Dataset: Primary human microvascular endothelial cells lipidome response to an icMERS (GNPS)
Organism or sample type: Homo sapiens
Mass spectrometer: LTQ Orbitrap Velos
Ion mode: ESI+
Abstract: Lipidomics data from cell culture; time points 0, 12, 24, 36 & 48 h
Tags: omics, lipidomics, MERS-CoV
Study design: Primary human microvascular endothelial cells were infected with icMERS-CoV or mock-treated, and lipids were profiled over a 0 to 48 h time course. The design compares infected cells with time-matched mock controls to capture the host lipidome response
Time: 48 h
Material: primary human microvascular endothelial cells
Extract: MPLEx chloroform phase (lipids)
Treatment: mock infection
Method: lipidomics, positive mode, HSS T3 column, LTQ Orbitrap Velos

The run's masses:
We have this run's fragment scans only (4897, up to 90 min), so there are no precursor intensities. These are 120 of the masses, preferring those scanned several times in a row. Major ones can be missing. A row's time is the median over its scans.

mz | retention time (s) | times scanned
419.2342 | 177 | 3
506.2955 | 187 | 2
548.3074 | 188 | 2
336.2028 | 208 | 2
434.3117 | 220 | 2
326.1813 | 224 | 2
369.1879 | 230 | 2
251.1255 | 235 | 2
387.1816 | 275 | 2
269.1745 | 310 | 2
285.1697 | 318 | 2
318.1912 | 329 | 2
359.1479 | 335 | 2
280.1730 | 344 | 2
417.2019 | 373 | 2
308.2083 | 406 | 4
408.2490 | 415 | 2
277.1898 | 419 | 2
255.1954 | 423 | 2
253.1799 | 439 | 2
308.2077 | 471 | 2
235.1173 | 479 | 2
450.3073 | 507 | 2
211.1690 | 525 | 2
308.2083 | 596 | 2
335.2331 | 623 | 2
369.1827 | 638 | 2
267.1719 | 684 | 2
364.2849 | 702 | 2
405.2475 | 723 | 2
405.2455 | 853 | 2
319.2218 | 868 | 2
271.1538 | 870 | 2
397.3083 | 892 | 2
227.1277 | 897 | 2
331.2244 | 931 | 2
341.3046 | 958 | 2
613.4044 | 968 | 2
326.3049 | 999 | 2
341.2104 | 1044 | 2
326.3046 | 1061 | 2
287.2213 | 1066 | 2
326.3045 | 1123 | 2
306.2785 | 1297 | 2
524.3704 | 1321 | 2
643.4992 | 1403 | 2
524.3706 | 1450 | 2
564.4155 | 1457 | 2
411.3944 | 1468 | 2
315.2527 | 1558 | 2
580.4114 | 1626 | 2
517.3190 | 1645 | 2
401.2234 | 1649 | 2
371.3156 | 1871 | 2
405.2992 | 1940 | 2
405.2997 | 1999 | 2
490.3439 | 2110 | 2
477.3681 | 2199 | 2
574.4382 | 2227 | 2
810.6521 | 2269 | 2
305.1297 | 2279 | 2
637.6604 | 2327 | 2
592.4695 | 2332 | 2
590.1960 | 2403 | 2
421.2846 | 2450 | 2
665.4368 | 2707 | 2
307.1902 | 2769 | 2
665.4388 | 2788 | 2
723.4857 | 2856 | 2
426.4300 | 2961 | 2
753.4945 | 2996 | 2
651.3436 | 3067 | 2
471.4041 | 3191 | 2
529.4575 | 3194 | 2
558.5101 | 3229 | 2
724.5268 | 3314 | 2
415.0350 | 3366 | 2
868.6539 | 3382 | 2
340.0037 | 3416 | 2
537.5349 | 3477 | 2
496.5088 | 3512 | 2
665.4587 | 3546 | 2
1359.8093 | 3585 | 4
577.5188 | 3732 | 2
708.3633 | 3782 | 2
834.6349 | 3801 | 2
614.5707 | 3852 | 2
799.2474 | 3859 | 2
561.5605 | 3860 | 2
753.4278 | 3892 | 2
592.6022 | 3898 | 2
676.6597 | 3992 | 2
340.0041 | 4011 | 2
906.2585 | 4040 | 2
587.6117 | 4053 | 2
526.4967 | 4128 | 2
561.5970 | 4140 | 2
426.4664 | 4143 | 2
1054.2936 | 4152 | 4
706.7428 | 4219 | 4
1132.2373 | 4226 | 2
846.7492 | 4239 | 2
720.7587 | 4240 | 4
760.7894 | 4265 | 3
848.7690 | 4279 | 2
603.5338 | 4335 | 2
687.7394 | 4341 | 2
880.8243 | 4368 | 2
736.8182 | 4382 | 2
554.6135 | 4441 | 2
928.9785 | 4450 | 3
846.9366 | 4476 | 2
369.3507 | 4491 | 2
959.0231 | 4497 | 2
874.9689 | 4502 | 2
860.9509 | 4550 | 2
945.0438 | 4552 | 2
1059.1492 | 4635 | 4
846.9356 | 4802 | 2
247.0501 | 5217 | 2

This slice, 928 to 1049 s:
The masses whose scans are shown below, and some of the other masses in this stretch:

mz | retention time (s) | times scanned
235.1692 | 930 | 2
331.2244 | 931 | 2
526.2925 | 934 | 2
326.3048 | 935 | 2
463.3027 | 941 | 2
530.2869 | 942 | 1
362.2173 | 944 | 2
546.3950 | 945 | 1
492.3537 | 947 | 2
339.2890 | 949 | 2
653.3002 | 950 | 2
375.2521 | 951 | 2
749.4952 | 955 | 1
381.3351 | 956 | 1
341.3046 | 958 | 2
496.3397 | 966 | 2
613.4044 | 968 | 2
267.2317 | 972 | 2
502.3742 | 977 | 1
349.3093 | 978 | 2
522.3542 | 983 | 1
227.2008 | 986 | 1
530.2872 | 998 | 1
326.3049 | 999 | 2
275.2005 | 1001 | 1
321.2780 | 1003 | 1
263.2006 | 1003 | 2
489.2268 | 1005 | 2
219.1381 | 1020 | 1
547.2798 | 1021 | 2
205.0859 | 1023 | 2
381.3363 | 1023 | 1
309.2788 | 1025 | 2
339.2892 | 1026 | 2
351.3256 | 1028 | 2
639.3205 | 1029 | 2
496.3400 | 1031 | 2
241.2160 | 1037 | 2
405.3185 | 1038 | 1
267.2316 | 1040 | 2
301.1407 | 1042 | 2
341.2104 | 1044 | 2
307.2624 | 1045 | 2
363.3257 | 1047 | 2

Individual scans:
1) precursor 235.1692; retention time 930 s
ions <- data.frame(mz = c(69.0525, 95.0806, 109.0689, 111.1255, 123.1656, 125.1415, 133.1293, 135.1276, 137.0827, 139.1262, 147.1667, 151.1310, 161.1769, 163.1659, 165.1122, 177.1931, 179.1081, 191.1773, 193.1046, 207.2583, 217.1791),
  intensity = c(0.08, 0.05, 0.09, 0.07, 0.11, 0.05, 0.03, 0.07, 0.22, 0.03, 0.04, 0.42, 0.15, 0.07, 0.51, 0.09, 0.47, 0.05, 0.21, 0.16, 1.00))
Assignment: Composition C15H23O2+; not identified further. This scan alone may not settle the call. Some main peaks are unassigned, so the spectrum may be mixed.

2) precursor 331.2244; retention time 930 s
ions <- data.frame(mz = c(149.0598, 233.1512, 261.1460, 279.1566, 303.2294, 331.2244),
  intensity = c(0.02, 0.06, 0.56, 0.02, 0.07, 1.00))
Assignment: Mass differences fit CO to 303.2294. Tentative formulas, best first: C19H32NaO3+ 0.32. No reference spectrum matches.

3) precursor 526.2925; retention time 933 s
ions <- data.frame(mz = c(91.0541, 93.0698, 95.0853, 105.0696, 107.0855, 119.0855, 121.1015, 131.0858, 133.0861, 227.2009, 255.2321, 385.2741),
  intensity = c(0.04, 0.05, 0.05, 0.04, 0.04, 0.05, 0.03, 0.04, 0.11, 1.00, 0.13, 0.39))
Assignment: lysophosphatidylethanolamine; LPE 22:6; C27H44NO7P; [M+H]+.
Peak formulas, by exact mass:
385.2741: C25H37O3+
255.2321: C16H31O2+
227.2009: C14H27O2+
131.0858: C10H11+
119.0855: C9H11+
105.0696: C8H9+
95.0853: C7H11+
93.0698: C7H9+

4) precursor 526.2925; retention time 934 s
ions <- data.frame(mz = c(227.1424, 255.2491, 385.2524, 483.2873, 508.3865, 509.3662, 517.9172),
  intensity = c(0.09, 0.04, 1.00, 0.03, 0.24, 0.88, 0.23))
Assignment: Ion formula probably C27H45NO7P+. This scan alone may not settle the call. Some main peaks are unassigned, so the spectrum may be mixed.

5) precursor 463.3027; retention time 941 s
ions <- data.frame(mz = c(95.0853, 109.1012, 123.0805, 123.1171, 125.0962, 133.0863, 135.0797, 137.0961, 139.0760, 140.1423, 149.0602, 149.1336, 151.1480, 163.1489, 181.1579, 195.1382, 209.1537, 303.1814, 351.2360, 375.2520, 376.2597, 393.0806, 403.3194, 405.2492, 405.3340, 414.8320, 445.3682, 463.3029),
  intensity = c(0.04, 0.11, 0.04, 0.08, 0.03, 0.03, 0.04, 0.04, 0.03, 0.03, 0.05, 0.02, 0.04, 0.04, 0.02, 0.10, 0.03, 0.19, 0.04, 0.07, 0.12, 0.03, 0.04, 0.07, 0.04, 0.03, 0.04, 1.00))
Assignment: C25H44NaO6+; most likely C25H44O6 as [M+Na]+. No structure assigned. This ion alone may not settle the call.
Peak formulas, by exact mass:
463.3029: C25H44NaO6+ (precursor)
303.1814: C15H27O6+
209.1537: C13H21O2+
195.1382: C12H19O2+
181.1579: C12H21O+
163.1489: C12H19+
151.1480: C11H19+
149.0602: C9H9O2+
139.0760: C8H11O2+
137.0961: C9H13O+
135.0797: C9H11O+
125.0962: C8H13O+
123.1171: C9H15+
123.0805: C8H11O+
109.1012: C8H13+
95.0853: C7H11+

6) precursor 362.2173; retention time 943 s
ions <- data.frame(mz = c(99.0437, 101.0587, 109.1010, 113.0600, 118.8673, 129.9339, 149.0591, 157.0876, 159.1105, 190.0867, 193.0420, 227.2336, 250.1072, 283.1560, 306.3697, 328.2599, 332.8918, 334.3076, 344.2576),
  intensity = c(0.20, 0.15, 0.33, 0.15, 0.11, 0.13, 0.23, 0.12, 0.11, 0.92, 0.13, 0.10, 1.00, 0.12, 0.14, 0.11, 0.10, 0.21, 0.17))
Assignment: Small ions: 113.0600 C6H9O2+, 109.1010 C8H13+. No confident formula. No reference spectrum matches.

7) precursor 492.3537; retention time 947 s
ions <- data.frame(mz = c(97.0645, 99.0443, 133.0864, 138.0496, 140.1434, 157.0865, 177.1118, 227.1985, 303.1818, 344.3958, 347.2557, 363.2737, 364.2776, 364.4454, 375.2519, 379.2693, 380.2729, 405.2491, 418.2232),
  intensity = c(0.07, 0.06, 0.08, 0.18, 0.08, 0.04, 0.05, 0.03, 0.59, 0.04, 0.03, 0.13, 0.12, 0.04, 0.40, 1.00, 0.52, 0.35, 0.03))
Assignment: Small ions: 140.1434 C9H18N+, 133.0864 C6H13O3+, 99.0443 C5H7O2+. No confident formula. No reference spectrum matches.

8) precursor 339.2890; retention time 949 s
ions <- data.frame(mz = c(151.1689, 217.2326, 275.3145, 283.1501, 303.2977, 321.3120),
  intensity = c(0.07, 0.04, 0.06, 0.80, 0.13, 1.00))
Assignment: Composition C21H39O3+; not identified further. This scan alone may not settle the call. Some main peaks are unassigned, so the spectrum may be mixed.

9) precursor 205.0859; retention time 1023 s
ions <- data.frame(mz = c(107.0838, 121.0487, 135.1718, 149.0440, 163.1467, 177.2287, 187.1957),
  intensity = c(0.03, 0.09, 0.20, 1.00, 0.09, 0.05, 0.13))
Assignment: Ion formula probably C12H13O3+. This scan alone may not settle the call. Some main peaks are unassigned, so the spectrum may be mixed.

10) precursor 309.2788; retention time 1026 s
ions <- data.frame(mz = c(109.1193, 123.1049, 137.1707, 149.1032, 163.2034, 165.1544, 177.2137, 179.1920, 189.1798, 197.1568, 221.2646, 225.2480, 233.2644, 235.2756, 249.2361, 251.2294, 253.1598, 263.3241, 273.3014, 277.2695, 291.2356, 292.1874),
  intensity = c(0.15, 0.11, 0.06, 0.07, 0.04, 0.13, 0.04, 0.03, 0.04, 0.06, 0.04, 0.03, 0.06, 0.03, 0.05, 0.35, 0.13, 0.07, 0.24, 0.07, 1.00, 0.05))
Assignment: Composition C20H37O2+; not identified further. This scan alone may not settle the call. Some main peaks are unassigned, so the spectrum may be mixed.

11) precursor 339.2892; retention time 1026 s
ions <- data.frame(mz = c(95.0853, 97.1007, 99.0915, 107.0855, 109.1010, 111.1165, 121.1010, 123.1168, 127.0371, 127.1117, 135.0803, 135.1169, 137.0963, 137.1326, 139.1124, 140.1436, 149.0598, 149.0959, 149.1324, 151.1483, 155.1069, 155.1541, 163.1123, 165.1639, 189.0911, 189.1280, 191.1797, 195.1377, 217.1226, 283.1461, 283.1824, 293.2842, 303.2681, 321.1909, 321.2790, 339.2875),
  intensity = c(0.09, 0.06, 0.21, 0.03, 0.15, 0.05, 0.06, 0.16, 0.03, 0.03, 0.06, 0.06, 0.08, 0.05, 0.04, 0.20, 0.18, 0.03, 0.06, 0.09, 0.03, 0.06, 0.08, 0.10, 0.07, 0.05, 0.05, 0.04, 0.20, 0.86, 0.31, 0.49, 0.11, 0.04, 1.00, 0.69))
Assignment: Composition C21H39O3+; not identified further.

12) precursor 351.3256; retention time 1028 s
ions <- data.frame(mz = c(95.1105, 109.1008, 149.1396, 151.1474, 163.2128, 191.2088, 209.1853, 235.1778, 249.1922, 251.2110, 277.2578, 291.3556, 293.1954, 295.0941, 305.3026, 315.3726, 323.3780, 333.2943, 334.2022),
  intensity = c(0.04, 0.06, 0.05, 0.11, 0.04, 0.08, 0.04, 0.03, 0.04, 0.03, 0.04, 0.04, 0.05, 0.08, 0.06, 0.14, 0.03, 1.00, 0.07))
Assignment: Ion formula probably C23H43O2+. This scan alone may not settle the call. Some main peaks are unassigned, so the spectrum may be mixed.

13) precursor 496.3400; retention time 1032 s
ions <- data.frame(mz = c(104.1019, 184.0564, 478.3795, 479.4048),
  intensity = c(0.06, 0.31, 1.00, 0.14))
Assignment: Composition C24H51NO7P+; not identified further. This scan alone may not settle the call. Some main peaks are unassigned, so the spectrum may be mixed.

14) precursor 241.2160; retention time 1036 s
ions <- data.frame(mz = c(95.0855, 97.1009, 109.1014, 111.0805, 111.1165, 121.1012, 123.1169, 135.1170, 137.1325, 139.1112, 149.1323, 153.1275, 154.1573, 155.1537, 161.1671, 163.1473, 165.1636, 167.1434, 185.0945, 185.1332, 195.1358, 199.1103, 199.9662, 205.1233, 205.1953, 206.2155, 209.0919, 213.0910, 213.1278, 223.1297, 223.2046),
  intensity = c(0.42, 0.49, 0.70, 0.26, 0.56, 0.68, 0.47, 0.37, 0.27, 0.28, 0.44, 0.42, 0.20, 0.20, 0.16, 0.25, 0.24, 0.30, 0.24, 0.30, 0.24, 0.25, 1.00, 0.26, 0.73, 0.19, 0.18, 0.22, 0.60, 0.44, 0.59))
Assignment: C15H29O2+; most likely C15H28O2 as [M+H]+. No structure assigned.
Peak formulas, by exact mass:
223.2046: C15H27O+
205.1953: C15H25+
167.1434: C11H19O+
165.1636: C12H21+
163.1473: C12H19+
153.1275: C10H17O+
139.1112: C9H15O+
137.1325: C10H17+
123.1169: C9H15+
121.1012: C9H13+
111.1165: C8H15+
111.0805: C7H11O+
109.1014: C8H13+
97.1009: C7H13+
95.0855: C7H11+

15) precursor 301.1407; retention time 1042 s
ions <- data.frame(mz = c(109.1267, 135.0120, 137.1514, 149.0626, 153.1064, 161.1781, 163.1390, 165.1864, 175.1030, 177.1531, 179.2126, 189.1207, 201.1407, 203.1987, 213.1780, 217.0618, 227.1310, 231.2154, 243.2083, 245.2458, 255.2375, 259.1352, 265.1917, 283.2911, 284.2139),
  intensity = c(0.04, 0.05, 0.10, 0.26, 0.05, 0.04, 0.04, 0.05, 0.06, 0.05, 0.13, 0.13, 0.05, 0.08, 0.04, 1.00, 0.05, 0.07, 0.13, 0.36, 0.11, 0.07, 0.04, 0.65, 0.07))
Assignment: Ion formula probably C16H22NaO4+. Some main peaks are unassigned, so the spectrum may be mixed.

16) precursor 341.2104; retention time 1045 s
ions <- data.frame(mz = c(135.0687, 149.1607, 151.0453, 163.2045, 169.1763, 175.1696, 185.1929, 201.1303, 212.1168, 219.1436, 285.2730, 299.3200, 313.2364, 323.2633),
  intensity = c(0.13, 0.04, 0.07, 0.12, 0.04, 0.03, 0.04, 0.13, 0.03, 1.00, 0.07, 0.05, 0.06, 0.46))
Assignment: Ion formula probably C22H29O3+. Some main peaks are unassigned, so the spectrum may be mixed.

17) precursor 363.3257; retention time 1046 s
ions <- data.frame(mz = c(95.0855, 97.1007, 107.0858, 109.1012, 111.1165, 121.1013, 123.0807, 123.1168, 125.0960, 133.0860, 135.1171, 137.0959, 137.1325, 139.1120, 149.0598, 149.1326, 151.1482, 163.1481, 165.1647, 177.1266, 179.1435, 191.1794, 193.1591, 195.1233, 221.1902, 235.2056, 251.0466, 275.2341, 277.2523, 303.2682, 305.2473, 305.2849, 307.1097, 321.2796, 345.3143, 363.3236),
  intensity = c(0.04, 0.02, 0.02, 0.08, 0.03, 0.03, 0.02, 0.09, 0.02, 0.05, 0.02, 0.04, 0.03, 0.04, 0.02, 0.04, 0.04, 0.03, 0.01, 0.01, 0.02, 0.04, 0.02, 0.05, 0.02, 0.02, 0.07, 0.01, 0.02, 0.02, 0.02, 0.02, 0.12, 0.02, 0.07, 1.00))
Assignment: Ion formula probably C24H43O2+.
Peak formulas, by exact mass:
363.3236: C24H43O2+ (precursor)
345.3143: C24H41O+
321.2796: C21H37O2+
305.2849: C21H37O+
305.2473: C20H33O2+
303.2682: C21H35O+
277.2523: C19H33O+
235.2056: C16H27O+
221.1902: C15H25O+
193.1591: C13H21O+
191.1794: C14H23+
179.1435: C12H19O+
177.1266: C12H17O+
165.1647: C12H21+
163.1481: C12H19+
151.1482: C11H19+
149.1326: C11H17+
139.1120: C9H15O+
137.1325: C10H17+
137.0959: C9H13O+
135.1171: C10H15+
125.0960: C8H13O+
123.1168: C9H15+
123.0807: C8H11O+
121.1013: C9H13+
111.1165: C8H15+
109.1012: C8H13+
107.0858: C8H11+
97.1007: C7H13+
95.0855: C7H11+

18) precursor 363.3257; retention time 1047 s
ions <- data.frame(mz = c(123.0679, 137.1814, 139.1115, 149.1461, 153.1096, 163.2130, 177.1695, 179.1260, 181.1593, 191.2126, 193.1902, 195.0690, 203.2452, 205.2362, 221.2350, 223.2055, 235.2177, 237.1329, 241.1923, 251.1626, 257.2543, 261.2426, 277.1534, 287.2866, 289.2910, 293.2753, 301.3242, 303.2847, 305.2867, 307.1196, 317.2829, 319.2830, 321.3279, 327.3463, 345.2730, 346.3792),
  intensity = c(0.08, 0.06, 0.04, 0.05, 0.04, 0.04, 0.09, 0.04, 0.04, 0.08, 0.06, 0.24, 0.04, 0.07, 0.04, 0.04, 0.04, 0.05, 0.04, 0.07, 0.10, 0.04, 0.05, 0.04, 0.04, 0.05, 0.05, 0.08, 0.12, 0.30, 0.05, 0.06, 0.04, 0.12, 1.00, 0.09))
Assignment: Ion formula probably C24H43O2+. This scan alone may not settle the call. Some main peaks are unassigned, so the spectrum may be mixed.

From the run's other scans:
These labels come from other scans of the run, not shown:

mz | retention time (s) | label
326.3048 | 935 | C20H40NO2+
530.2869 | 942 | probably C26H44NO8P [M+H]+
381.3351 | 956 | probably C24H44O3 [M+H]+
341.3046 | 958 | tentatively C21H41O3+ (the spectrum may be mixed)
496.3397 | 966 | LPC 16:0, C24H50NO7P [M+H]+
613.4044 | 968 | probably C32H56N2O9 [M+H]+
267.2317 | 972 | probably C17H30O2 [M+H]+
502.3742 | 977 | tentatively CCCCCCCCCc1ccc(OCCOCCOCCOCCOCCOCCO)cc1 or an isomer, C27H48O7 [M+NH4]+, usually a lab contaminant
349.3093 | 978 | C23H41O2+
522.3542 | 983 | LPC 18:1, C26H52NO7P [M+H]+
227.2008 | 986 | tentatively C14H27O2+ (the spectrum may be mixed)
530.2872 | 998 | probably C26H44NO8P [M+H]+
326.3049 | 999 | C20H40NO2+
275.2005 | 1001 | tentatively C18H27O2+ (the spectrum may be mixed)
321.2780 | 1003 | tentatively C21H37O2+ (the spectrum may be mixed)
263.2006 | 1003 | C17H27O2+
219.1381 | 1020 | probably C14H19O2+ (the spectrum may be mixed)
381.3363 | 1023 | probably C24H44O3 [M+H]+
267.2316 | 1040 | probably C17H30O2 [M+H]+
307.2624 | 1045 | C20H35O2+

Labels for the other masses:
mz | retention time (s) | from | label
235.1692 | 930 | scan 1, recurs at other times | probably C15H23O2+ (the spectrum may be mixed) (perhaps background, or a peak's tail)
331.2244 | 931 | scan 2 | unlabelled
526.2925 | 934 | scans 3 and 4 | LPE 22:6, C27H44NO7P [M+H]+
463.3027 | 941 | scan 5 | probably C25H44O6 [M+Na]+
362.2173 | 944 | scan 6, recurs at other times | unlabelled (perhaps background, or a peak's tail)
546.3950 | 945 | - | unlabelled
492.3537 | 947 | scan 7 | unlabelled
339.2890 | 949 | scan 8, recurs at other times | probably C21H39O3+ (the spectrum may be mixed) (perhaps background, or a peak's tail)
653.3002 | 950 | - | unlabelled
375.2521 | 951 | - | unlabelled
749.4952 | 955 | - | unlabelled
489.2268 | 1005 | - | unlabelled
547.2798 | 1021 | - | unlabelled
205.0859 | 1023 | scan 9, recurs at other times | tentatively C12H13O3+ (the spectrum may be mixed) (perhaps background, or a peak's tail)
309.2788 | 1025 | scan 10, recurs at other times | probably C20H37O2+ (the spectrum may be mixed) (perhaps background, or a peak's tail)
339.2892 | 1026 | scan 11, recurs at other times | probably C21H39O3+ (perhaps background, or a peak's tail)
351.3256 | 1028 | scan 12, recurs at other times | tentatively C23H43O2+ (the spectrum may be mixed) (perhaps background, or a peak's tail)
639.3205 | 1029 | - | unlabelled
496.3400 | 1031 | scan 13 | probably C24H51NO7P+ (the spectrum may be mixed)
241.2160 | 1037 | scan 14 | probably C15H28O2 [M+H]+
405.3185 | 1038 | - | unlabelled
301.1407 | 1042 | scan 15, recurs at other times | tentatively C16H22NaO4+ (the spectrum may be mixed) (perhaps background, or a peak's tail)
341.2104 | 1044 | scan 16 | tentatively C22H29O3+ (the spectrum may be mixed)
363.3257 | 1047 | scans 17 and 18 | tentatively C24H43O2+